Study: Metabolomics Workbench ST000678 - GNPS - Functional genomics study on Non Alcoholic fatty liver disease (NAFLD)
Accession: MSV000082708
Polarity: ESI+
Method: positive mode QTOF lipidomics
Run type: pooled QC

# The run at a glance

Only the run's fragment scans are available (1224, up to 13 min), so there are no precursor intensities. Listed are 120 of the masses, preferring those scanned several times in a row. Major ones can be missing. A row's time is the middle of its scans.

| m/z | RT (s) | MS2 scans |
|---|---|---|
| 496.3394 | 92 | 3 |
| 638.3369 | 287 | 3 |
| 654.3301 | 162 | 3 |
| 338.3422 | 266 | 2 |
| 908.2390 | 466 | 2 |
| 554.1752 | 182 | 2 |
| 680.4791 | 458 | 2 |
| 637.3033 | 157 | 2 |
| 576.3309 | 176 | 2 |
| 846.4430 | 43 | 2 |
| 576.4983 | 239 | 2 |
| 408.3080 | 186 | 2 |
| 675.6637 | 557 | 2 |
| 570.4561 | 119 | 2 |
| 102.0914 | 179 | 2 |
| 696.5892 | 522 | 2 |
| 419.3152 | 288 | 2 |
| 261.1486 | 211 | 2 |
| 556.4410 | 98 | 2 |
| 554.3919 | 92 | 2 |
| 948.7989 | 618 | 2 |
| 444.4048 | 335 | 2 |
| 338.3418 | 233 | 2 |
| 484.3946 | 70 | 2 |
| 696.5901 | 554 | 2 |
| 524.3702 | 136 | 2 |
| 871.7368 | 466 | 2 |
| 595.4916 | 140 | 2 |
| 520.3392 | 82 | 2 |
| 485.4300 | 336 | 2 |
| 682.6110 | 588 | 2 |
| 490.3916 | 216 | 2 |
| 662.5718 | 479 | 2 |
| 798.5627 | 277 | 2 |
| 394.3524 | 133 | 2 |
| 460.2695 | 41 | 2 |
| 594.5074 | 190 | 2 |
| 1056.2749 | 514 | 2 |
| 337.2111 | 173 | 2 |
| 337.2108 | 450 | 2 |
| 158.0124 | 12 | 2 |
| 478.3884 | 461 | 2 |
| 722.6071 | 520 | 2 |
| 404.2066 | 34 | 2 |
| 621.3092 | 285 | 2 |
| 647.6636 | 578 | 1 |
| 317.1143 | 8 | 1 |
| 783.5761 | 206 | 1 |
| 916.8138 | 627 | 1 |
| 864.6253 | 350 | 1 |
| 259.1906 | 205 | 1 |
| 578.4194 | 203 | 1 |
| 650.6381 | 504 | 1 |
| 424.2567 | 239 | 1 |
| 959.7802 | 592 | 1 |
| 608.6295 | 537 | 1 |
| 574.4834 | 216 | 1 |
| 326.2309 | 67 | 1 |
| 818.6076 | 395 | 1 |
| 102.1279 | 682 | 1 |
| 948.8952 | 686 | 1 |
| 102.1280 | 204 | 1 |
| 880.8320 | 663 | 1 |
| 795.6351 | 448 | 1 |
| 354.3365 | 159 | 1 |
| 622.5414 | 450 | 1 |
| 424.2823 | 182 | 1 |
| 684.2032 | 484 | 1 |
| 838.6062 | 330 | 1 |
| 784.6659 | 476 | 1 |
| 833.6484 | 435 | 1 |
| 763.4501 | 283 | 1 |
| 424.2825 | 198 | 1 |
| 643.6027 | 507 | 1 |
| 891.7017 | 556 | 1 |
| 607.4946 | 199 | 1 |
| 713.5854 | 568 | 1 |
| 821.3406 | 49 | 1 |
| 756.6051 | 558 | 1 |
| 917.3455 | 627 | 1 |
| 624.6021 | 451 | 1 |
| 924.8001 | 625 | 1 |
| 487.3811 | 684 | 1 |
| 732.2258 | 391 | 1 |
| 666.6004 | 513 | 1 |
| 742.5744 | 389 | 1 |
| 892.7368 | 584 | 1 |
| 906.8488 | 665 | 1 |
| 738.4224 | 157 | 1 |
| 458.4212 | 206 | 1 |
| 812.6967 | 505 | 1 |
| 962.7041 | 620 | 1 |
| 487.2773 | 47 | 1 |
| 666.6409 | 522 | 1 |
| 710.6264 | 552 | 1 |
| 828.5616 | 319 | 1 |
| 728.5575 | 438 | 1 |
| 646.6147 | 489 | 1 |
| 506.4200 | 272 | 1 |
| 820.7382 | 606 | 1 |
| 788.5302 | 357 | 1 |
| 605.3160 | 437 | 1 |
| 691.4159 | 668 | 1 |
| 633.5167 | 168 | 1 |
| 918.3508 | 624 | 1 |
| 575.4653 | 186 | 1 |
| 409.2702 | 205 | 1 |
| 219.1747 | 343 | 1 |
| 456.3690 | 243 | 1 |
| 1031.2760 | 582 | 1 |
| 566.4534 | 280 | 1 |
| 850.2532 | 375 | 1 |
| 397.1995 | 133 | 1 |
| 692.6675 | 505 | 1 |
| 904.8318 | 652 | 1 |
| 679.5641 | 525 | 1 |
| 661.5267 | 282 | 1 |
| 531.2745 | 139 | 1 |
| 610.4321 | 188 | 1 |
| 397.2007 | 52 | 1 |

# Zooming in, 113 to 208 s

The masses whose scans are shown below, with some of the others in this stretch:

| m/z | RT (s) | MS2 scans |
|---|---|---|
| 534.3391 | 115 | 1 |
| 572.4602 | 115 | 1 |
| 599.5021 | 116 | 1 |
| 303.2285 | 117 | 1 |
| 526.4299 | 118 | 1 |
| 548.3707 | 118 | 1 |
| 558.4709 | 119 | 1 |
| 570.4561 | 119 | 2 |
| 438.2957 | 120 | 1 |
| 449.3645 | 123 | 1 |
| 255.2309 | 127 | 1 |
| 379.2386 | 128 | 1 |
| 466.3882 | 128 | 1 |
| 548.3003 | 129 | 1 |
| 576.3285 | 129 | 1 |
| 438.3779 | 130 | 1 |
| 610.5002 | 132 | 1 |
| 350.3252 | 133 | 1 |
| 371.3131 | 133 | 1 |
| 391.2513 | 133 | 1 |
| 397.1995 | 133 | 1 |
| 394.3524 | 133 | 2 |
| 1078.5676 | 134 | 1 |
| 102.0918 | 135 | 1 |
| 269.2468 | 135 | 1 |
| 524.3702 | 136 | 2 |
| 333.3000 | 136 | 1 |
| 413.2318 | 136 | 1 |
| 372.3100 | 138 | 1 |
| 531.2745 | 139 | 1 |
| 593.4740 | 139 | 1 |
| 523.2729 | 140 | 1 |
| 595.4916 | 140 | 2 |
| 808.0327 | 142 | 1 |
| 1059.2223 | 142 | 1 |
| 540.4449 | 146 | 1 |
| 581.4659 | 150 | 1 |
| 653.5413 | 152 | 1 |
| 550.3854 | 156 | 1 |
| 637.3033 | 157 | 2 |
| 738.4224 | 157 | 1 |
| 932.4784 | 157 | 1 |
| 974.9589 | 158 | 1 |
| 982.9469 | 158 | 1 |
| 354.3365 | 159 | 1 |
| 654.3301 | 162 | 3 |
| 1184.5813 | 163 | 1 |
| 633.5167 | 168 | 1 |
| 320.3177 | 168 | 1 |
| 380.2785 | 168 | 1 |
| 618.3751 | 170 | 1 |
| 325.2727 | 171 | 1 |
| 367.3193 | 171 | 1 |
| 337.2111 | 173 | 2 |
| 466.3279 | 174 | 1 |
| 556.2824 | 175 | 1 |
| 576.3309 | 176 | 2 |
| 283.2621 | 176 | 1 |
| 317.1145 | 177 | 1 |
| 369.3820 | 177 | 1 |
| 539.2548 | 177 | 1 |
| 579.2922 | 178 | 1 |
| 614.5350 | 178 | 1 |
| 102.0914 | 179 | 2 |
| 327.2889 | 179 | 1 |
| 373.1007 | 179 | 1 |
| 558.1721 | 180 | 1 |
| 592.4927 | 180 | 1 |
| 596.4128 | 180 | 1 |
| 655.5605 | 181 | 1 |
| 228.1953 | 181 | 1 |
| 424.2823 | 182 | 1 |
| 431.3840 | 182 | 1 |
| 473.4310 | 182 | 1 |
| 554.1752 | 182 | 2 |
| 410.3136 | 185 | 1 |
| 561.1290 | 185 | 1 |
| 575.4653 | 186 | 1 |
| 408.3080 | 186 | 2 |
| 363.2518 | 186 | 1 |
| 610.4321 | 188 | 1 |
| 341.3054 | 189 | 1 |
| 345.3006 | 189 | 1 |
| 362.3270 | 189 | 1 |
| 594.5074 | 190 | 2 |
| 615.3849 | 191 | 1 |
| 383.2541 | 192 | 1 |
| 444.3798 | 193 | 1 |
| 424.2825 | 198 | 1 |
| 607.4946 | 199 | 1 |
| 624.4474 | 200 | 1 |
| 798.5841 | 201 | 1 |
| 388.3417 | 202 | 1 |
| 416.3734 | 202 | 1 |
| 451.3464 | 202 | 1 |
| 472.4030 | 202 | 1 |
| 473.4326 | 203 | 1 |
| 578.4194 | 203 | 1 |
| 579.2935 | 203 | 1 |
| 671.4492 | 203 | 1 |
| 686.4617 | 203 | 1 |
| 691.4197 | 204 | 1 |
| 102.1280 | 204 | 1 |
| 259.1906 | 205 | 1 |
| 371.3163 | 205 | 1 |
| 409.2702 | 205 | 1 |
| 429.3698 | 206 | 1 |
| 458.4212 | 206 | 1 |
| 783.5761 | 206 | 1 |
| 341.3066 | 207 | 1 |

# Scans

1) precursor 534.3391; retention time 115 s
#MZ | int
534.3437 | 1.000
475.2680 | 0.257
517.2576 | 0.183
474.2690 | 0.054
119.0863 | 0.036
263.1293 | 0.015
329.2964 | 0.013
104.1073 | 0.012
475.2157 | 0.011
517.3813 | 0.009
Losses from the precursor: C3H9N to 475.2680. Low-mass fragments fit 119.0863 C9H11+. No confident formula. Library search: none.

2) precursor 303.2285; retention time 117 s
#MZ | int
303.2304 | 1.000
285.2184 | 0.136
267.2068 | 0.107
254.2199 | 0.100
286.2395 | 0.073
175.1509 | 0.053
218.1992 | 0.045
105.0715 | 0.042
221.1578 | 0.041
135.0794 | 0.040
Best ion formula, uncertain: C18H32NaO2+. This ion alone may not settle the call.

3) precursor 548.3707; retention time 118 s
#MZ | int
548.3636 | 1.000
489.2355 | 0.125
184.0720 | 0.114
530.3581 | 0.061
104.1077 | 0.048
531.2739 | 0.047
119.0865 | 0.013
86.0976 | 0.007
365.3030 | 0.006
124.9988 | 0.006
Lipid: LPC 20:2 (C28H54NO7P, [M+H]+).
Peaks: 104.1077 = C5H14NO+; 119.0865 = C9H11+; 124.9988 = C2H6O4P+; 365.3030 = C23H41O3+; 530.3581 = C28H53NO6P+ (loss of H2O)

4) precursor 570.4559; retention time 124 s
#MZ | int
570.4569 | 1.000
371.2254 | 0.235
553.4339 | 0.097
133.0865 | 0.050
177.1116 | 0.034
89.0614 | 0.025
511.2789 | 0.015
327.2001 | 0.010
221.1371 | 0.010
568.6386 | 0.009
Likely formula C29H60O9 ([M+NH4]+, ion C29H64NO9+). Confidence 0.96. Class: Organooxygen compounds.
Ranked candidates for C29H60O9 [M+NH4]+: CCCCCCCCCCCC(C)OCCOCCOCCOCCOCCOCCOCCOCCO (23%); CCCCCCCCCCCCCOCCOCCOCCOCCOCCOCCOCCOCCO (6%); CCCCCCC(CCCCCC)OCCOCCOCCOCCOCCOCCOCCOCCO (in silico) (3%); other (68%)
Peaks: 133.0865 = C6H13O3+; 177.1116 = C8H17O4+; 221.1371 = C10H21O5+; 327.2001 = C14H31O8+; 371.2254 = C16H35O9+; 553.4339 = C29H61O9+ (loss of NH3); 570.4569 = C29H64NO9+ (precursor)

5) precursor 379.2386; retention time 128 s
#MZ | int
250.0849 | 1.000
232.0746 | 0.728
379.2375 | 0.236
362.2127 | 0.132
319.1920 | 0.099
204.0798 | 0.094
Best structure, with high confidence: Octocrylene, CCCCC(CC)COC(=O)C(C#N)=C(c1ccccc1)c1ccccc1 (C24H27NO2, [M+NH4]+). Confidence 0.94. Class: Benzene and substituted derivatives.
Ranked candidates for C24H27NO2 [M+NH4]+: Octocrylene, CCCCC(CC)COC(=O)C(C#N)=C(c1ccccc1)c1ccccc1 (94%); other (6%)
Peaks: 204.0798 = C15H10N+ (piece *C(C#N)=C(c1ccccc1)c1ccccc1); 250.0849 = C16H12NO2+ (piece *OC(=O)C(C#N)=C(c1ccccc1)c1ccccc1); 362.2127 = C24H28NO2+ (loss of NH3); 379.2375 = C24H31N2O2+ (precursor)

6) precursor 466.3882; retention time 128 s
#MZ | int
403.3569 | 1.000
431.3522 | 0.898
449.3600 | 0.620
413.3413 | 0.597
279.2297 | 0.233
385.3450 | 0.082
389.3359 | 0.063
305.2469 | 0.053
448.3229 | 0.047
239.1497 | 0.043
Ion formula C28H52NO4+; adduct and structure open. Confidence 1.00.
Peaks: 305.2469 = C20H33O2+; 385.3450 = C27H45O+; 403.3569 = C27H47O2+ (loss of CH5NO2); 413.3413 = C28H45O2+ (loss of 2 H2O + NH3); 431.3522 = C28H47O3+ (loss of H2O + NH3); 449.3600 = C28H49O4+ (loss of NH3)

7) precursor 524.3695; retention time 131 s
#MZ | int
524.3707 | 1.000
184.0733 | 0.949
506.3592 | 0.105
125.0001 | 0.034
Ion formula C26H55NO7P+; adduct and structure open. Confidence 1.00. Class: Glycerophospholipids.
Peaks: 184.0733 = C5H15NO4P+; 506.3592 = C26H53NO6P+ (loss of H2O); 524.3707 = C26H55NO7P+ (precursor)

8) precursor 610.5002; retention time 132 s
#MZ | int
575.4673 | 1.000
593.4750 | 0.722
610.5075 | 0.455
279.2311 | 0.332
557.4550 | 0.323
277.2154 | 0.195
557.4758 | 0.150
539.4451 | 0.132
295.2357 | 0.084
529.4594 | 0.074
Likely formula C36H64O6 ([M+NH4]+, ion C36H68NO6+). Confidence 0.95.
Peaks: 277.2154 = C18H29O2+; 279.2311 = C18H31O2+; 529.4594 = C35H61O3+; 539.4451 = C36H59O3+; 557.4550 = C36H61O4+ (loss of 2 H2O + NH3); 557.4758 = C33H65O6+ (loss of C3H3N); 575.4673 = C36H63O5+ (loss of H2O + NH3); 593.4750 = C36H65O6+ (loss of NH3); 610.5075 = C36H68NO6+ (precursor)

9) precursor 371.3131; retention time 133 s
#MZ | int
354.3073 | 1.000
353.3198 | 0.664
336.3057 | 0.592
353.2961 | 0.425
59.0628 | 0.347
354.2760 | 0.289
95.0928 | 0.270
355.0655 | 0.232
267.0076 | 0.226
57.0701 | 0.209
Best ion formula, uncertain: C22H43O4+. A better scan would help confirm this.

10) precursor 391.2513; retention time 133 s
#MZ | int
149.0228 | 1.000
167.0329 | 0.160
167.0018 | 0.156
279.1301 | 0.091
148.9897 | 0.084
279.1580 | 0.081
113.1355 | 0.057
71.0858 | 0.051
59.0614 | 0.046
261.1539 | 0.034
Best ion formula, uncertain: C20H39O5S+. This spectrum alone may not be enough to confirm it.

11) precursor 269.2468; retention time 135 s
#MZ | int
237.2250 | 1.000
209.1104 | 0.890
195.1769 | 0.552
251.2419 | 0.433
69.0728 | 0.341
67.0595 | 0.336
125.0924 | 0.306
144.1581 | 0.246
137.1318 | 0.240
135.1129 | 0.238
Low-mass fragments fit 137.1318 C10H17+. No confident formula. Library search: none.

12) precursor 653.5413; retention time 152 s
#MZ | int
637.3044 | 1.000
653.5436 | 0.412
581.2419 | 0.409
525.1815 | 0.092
Best ion formula, uncertain: C38H73N2O6+. This ion alone may not settle the call. Some main peaks are unassigned, so the spectrum may be mixed.

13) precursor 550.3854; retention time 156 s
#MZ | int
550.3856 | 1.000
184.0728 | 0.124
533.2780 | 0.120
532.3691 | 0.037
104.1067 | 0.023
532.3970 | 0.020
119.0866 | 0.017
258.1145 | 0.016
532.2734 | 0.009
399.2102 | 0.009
Fragments are those of a lysophosphatidylcholine. Mass fits LPC 20:1, C28H56NO7P, as [M+H]+.
Peaks: 104.1067 = C5H14NO+; 184.0728 = C5H15NO4P+; 550.3856 = C28H57NO7P+ (precursor)

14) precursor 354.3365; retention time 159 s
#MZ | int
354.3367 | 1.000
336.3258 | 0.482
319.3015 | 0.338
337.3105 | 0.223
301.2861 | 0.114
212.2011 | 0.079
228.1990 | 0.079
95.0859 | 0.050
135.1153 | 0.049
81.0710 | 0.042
Ion formula C22H44NO2+; adduct and structure open. Confidence 1.00.
Peaks: 95.0859 = C7H11+; 212.2011 = C13H26NO+; 319.3015 = C22H39O+ (loss of H2O + NH3); 336.3258 = C22H42NO+ (loss of H2O); 337.3105 = C22H41O2+ (loss of NH3); 354.3367 = C22H44NO2+ (precursor)

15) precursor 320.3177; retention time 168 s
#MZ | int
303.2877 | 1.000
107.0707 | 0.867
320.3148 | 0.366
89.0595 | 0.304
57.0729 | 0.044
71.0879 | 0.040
Tentatively 2-(2-tetradecoxyethoxy)ethanol, CCCCCCCCCCCCCCOCCOCCO or a related isomer (C18H38O3, [M+NH4]+). Confidence 0.62.
Peaks: 107.0707 = C4H11O3+; 303.2877 = C18H39O3+ (loss of NH3); 320.3148 = C18H42NO3+ (precursor)

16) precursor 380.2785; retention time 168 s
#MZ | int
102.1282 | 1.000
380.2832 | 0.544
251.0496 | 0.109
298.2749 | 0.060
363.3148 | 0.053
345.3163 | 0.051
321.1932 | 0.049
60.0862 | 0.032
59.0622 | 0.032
Low-mass fragments fit 102.1282 C6H16N+. Candidate ion formulas, none certain: C22H38NO4+, score 0.50. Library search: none.

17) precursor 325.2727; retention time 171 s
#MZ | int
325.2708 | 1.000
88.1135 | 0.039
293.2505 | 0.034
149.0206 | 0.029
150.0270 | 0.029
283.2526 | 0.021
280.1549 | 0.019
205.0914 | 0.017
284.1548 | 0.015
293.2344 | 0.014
Elutes with scan 15, and the two masses fit one molecule, C18H38O3, as [M+NH4]+ there and [M+Na]+ here. Going by this scan only: No confident formula. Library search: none.

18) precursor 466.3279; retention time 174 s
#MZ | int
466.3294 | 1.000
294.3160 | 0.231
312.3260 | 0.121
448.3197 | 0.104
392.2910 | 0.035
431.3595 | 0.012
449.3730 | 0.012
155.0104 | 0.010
Likely formula C23H48NO6P ([M+H]+, ion C23H49NO6P+). Confidence 0.98. Class: Glycerophospholipids.
Peaks: 155.0104 = C3H8O5P+; 294.3160 = C20H40N+; 312.3260 = C20H42NO+; 392.2910 = C20H43NO4P+ (loss of C3H6O2); 448.3197 = C23H47NO5P+ (loss of H2O); 466.3294 = C23H49NO6P+ (precursor)

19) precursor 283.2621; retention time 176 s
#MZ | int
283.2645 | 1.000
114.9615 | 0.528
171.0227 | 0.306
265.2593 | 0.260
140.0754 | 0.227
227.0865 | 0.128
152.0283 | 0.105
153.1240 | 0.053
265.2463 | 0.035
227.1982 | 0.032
Best ion formula, uncertain: C18H35O2+. A better scan would help confirm this.

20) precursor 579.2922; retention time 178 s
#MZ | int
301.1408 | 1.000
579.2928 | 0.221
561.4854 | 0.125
Ion formula C32H44NaO8+; adduct and structure open. Confidence 0.96.
Peaks: 301.1408 = C16H22NaO4+; 579.2928 = C32H44NaO8+ (precursor)

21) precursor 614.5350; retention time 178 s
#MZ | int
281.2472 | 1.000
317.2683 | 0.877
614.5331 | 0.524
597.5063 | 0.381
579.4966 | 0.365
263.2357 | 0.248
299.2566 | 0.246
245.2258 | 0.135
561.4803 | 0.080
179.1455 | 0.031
Likely formula C36H68O6 ([M+NH4]+, ion C36H72NO6+). Confidence 0.91.
Peaks: 245.2258 = C18H29+; 263.2357 = C18H31O+; 281.2472 = C18H33O2+; 299.2566 = C18H35O3+; 317.2683 = C18H37O4+; 579.4966 = C36H67O5+ (loss of H2O + NH3); 597.5063 = C36H69O6+ (loss of NH3); 614.5331 = C36H72NO6+ (precursor)

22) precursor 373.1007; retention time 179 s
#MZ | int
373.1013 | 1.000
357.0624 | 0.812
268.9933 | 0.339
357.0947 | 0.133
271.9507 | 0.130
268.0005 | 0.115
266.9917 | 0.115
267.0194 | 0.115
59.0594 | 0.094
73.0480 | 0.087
Low-mass fragments fit 59.0594 C2H7N2+. No confident formula. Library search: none.

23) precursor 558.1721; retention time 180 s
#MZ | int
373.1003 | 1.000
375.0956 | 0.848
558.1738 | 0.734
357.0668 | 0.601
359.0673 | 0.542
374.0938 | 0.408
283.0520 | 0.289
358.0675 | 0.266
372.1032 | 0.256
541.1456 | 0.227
Losses from the precursor: NH3 to 541.1456. Candidate ion formulas, none certain: C27H32N3O6S2+, score 0.22; C23H32N3O11S+, score 0.19. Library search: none.

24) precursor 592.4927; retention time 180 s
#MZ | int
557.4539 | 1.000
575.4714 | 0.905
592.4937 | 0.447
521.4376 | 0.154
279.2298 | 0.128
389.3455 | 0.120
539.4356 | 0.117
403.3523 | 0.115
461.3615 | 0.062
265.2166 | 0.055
Likely formula C36H62O5 ([M+NH4]+, ion C36H66NO5+).

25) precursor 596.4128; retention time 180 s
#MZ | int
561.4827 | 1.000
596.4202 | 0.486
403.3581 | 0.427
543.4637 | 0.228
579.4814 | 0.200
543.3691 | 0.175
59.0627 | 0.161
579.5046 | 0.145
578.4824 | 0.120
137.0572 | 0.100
Ion formula C33H58NO8+; adduct and structure open. A better scan would help confirm this.

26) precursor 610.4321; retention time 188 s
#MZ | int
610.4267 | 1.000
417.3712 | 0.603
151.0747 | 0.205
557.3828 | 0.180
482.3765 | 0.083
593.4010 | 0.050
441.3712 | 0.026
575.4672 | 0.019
Likely formula C34H56O8 ([M+NH4]+, ion C34H60NO8+). Confidence 0.99. Class: Prenol lipids.
Ranked candidates for C34H56O8 [M+NH4]+: Cc1c(OC2OC(C(=O)O)C(O)C(O)C2O)cc2c(c1C)OC(C)(CCCC(C)CCCC(C)CCCC(C)C)CC2 (in silico) (19%); other (81%)
Peaks: 151.0747 = C9H11O2+; 417.3712 = C28H49O2+; 441.3712 = C30H49O2+; 482.3765 = C32H50O3+•; 557.3828 = C34H53O6+ (loss of 2 H2O + NH3); 593.4010 = C34H57O8+ (loss of NH3); 610.4267 = C34H60NO8+ (precursor)

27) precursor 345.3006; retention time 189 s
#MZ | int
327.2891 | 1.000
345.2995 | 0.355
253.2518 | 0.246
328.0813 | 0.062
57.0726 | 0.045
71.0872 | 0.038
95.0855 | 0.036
Ion formula C20H41O4+; adduct and structure open. Confidence 1.00. Class: Glycerolipids.
Peaks: 253.2518 = C17H33O+ (loss of C3H8O3); 327.2891 = C20H39O3+ (loss of H2O); 345.2995 = C20H41O4+ (precursor)

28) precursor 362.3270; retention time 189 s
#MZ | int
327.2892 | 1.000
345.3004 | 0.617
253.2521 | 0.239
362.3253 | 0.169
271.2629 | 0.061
Probably MG 17:0, C20H40O4, as [M+NH4]+. Confidence 0.83.
Peaks: 253.2521 = C17H33O+; 271.2629 = C17H35O2+ (loss of C3H9NO2); 327.2892 = C20H39O3+ (loss of H2O + NH3); 345.3004 = C20H41O4+ (loss of NH3); 362.3253 = C20H44NO4+ (precursor)

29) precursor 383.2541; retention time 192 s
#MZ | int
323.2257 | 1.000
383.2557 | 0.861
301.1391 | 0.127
Elutes with scan 28, and the two masses fit one molecule, C20H40O4, as [M+NH4]+ there and [M+K]+ here. That would make the ion C20H40KO4+.

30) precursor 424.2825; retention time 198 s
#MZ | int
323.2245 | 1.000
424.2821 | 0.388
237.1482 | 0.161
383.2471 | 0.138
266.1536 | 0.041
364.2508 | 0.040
Candidate ion formulas, none certain: C27H38NO3+, score 0.27. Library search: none.

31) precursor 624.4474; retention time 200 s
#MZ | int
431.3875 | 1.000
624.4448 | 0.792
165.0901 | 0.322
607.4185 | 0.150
Likely formula C35H58O8 ([M+NH4]+, ion C35H62NO8+). Confidence 1.00. Class: Prenol lipids.
Ranked candidates for C35H58O8 [M+NH4]+: Cc1c(C)c2c(c(C)c1OC1OC(C(=O)O)C(O)C(O)C1O)CCC(C)(CCCC(C)CCCC(C)CCCC(C)C)O2 (in silico) (23%); other (77%)
Peaks: 165.0901 = C10H13O2+; 431.3875 = C29H51O2+; 607.4185 = C35H59O8+ (loss of NH3); 624.4448 = C35H62NO8+ (precursor)

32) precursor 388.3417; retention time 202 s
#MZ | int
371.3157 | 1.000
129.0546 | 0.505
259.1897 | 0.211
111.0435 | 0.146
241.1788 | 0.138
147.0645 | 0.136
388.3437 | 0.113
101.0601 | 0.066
Ion formula C22H46NO4+; adduct and structure open. Confidence 1.00. Class: Fatty Acyls.
Peaks: 101.0601 = C5H9O2+; 111.0435 = C6H7O2+; 129.0546 = C6H9O3+; 147.0645 = C6H11O4+; 259.1897 = C14H27O4+; 371.3157 = C22H43O4+ (loss of NH3); 388.3437 = C22H46NO4+ (precursor)

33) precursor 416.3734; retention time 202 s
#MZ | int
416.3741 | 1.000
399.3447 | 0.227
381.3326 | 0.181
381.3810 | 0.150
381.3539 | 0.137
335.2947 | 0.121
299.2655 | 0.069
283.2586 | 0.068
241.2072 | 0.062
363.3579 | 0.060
Best ion formula, uncertain: C24H50NO4+.

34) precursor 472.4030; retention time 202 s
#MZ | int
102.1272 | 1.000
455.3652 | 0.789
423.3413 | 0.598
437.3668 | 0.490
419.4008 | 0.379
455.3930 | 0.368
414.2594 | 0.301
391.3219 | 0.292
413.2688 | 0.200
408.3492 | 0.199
Losses from the precursor: H2O + NH3 to 437.3668. Low-mass fragments fit 102.1272 C6H16N+. No confident formula. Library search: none.

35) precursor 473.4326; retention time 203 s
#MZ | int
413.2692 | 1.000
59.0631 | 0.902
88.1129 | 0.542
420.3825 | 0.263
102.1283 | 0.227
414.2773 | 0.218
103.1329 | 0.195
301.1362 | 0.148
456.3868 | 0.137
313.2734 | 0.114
Low-mass fragments fit 102.1283 C6H16N+, 88.1129 C5H14N+. No confident formula. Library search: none.

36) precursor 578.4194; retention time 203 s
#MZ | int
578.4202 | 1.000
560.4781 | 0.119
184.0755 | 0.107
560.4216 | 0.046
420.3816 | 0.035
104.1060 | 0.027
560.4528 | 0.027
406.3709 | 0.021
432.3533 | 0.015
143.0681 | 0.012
Best ion formula, uncertain: C30H61NO7P+. Confidence 0.52. Class: Glycerophospholipids.
Peaks: 104.1060 = C5H14NO+; 184.0755 = C12H10NO+; 420.3816 = C27H50NO2+; 578.4202 = C30H61NO7P+ (precursor)

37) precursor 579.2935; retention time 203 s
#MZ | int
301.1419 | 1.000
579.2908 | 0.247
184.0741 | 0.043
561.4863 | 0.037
Ion formula C32H44NaO8+; adduct and structure open. Confidence 0.96.

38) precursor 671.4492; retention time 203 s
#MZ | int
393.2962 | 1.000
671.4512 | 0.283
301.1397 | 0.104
Best ion formula, uncertain: C38H64NaO8+. Confidence 0.58.
Peaks: 301.1397 = C16H22NaO4+; 393.2962 = C22H42NaO4+; 671.4512 = C38H64NaO8+ (precursor)

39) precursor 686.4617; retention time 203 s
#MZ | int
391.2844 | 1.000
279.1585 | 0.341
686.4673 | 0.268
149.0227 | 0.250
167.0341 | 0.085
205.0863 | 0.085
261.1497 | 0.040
Best ion formula, uncertain: C40H64NO8+. This ion alone may not settle the call. Confidence 0.82.
Peaks: 149.0227 = C8H5O3+; 167.0341 = C8H7O4+; 205.0863 = C12H13O3+; 279.1585 = C16H23O4+; 391.2844 = C24H39O4+; 686.4673 = C40H64NO8+ (precursor)

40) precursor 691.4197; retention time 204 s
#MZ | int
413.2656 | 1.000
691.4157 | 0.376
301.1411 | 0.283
Best ion formula, uncertain: C40H60NaO8+. A better scan would help confirm this. Confidence 0.88.
Peaks: 301.1411 = C16H22NaO4+; 413.2656 = C24H38NaO4+; 691.4157 = C40H60NaO8+ (precursor)

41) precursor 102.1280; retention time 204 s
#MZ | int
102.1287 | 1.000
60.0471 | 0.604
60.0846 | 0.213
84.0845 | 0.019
Best ion formula, uncertain: C6H16N+.

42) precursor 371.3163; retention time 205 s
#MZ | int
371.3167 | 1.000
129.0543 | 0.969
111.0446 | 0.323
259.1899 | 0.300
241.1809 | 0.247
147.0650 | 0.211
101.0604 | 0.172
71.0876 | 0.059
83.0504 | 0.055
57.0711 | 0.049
Ion formula C22H43O4+; adduct and structure open. Confidence 1.00. Class: Fatty Acyls.
Peaks: 101.0604 = C5H9O2+; 111.0446 = C6H7O2+; 129.0543 = C6H9O3+; 147.0650 = C6H11O4+; 241.1809 = C14H25O3+; 259.1899 = C14H27O4+; 371.3167 = C22H43O4+ (precursor)

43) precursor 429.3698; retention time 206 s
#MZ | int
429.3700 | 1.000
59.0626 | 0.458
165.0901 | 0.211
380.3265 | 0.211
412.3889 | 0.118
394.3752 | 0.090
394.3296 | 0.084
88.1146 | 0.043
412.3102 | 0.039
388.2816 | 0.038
Best ion formula, uncertain: C24H49N2O4+. This ion alone may not settle the call.

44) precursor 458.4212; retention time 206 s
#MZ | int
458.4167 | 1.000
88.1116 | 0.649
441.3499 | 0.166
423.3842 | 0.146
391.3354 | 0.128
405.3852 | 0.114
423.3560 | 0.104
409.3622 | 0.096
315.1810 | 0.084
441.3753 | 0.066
Losses from the precursor: H2O + NH3 to 423.3842. Low-mass fragments fit 88.1116 C5H14N+. Candidate ion formulas, none certain: C27H56NO4+, score 0.24. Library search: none.

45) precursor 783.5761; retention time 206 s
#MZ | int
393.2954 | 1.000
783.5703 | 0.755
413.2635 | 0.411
Likely formula C46H80O8 ([M+Na]+, ion C46H80NaO8+). Confidence 0.83.
Peaks: 393.2954 = C22H42NaO4+; 413.2635 = C24H38NaO4+; 783.5703 = C46H80NaO8+ (precursor)

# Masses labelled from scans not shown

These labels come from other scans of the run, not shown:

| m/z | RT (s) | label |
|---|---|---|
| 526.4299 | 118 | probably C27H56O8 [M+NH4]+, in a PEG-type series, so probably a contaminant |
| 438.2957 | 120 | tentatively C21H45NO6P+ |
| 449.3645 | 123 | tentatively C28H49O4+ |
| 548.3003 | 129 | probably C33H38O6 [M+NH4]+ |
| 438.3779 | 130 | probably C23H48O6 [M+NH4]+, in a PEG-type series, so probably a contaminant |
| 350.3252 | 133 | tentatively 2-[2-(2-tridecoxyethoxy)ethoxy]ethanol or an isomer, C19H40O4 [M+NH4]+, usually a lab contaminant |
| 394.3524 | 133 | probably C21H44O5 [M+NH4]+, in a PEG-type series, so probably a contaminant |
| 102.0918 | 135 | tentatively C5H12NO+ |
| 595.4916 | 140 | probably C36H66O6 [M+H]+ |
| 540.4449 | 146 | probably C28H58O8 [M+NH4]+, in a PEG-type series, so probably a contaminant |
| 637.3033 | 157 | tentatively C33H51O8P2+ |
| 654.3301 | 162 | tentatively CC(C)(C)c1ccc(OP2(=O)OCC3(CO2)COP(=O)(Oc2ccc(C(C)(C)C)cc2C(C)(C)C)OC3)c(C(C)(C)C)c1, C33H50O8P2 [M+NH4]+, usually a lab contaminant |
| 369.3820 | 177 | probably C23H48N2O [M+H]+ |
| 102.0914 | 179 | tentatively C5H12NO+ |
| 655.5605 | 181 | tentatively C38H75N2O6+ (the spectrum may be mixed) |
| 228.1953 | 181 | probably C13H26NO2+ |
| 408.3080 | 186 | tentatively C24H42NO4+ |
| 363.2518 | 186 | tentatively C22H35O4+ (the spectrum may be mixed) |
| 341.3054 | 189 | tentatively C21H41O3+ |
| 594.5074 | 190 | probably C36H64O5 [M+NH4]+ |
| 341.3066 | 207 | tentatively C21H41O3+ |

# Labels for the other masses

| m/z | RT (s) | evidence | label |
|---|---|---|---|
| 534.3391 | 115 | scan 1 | no label |
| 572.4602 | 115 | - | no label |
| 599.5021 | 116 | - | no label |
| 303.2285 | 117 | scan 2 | tentatively C18H32NaO2+ |
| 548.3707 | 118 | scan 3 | LPC 20:2, C28H54NO7P [M+H]+ |
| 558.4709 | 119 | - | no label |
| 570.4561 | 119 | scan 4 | probably C29H60O9 [M+NH4]+, in a PEG-type series, so probably a contaminant |
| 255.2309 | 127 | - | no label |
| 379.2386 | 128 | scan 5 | Octocrylene, C24H27NO2 [M+NH4]+, usually a lab contaminant |
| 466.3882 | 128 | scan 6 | C28H52NO4+ |
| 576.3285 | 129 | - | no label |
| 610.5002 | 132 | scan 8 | probably C36H64O6 [M+NH4]+ |
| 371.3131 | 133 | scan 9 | tentatively C22H43O4+ |
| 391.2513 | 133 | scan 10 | tentatively C20H39O5S+ |
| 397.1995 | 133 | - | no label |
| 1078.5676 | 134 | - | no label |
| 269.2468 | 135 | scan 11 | no label |
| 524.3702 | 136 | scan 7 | C26H55NO7P+ |
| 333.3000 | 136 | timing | probably [M+H]+ of the molecule that gives 350.3252 (tentatively 2-[2-(2-tridecoxyethoxy)ethoxy]ethanol or an isomer), usually a lab contaminant |
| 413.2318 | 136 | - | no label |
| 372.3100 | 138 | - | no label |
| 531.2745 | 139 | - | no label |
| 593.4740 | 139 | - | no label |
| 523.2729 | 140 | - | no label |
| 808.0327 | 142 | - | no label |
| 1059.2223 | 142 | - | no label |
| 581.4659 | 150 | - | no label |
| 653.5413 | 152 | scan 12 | tentatively C38H73N2O6+ (the spectrum may be mixed) |
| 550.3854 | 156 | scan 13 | LPC 20:1, C28H56NO7P [M+H]+ |
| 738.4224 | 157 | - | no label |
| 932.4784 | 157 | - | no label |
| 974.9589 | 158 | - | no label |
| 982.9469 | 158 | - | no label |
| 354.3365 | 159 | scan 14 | C22H44NO2+ |
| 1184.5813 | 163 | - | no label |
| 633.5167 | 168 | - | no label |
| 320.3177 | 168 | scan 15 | tentatively 2-(2-tetradecoxyethoxy)ethanol or an isomer, C18H38O3 [M+NH4]+, usually a lab contaminant |
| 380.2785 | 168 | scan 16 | no label |
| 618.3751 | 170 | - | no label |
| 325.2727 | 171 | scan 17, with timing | probably [M+Na]+ of the molecule that gives 320.3177 (tentatively 2-(2-tetradecoxyethoxy)ethanol or an isomer), usually a lab contaminant |
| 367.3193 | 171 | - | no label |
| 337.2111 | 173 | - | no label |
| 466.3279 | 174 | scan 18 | probably C23H48NO6P [M+H]+ |
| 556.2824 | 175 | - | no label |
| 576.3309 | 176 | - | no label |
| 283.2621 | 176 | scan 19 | tentatively C18H35O2+ |
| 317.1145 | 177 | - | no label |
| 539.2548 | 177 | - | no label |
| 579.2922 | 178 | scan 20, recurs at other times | C32H44NaO8+ (perhaps background, or a peak's tail) |
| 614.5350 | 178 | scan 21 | probably C36H68O6 [M+NH4]+ |
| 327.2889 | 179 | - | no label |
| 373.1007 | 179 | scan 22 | no label |
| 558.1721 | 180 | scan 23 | no label |
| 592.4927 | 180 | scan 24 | probably C36H62O5 [M+NH4]+ |
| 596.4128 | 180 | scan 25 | probably C33H58NO8+ |
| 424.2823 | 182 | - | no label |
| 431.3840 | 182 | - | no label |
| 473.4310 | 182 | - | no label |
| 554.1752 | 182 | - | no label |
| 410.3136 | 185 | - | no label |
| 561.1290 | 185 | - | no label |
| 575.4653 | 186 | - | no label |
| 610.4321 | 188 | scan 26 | probably C34H56O8 [M+NH4]+ |
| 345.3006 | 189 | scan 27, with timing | probably [M+H]+ of the molecule that gives 362.3270 (likely MG 17:0) |
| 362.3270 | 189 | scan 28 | likely MG 17:0, C20H40O4 [M+NH4]+ |
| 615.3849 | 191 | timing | probably [M+Na]+ of the molecule that gives 610.4321 (C34H56O8) |
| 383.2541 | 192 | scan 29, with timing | probably [M+K]+ of the molecule that gives 362.3270 (likely MG 17:0) |
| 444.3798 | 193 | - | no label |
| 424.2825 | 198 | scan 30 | no label |
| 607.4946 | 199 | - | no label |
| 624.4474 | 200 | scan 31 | probably C35H58O8 [M+NH4]+ |
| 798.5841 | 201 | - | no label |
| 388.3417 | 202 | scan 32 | C22H46NO4+ |
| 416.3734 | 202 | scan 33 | tentatively C24H50NO4+ |
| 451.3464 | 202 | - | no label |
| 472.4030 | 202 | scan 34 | no label |
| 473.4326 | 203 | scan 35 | no label |
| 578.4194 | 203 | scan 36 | tentatively C30H61NO7P+ |
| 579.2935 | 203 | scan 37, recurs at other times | C32H44NaO8+ (perhaps background, or a peak's tail) |
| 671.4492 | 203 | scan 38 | tentatively C38H64NaO8+ |
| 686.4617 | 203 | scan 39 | tentatively C40H64NO8+ |
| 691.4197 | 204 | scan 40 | tentatively C40H60NaO8+ |
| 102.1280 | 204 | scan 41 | tentatively C6H16N+ |
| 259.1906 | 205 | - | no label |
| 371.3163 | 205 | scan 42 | C22H43O4+ |
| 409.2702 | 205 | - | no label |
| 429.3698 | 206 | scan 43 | tentatively C24H49N2O4+ |
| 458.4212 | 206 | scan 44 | no label |
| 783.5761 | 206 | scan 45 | probably C46H80O8 [M+Na]+ |

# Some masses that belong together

- At 133 s, 2 masses probably come from one molecule, tentatively 2-[2-(2-tridecoxyethoxy)ethoxy]ethanol or an isomer (C19H40O4), usually a lab contaminant: 350.3252 [M+NH4]+ and 333.3000 [M+H]+.
- At 168 s, 2 masses probably come from one molecule, tentatively 2-(2-tetradecoxyethoxy)ethanol or an isomer (C18H38O3), usually a lab contaminant: 320.3177 [M+NH4]+ and 325.2727 [M+Na]+.
- At 188 s, 2 masses probably come from one molecule, C34H56O8: 610.4321 [M+NH4]+ and 615.3849 [M+Na]+.
- At 189 s, 3 masses probably come from one molecule, likely MG 17:0 (C20H40O4): 362.3270 [M+NH4]+, 345.3006 [M+H]+ and 383.2541 [M+K]+.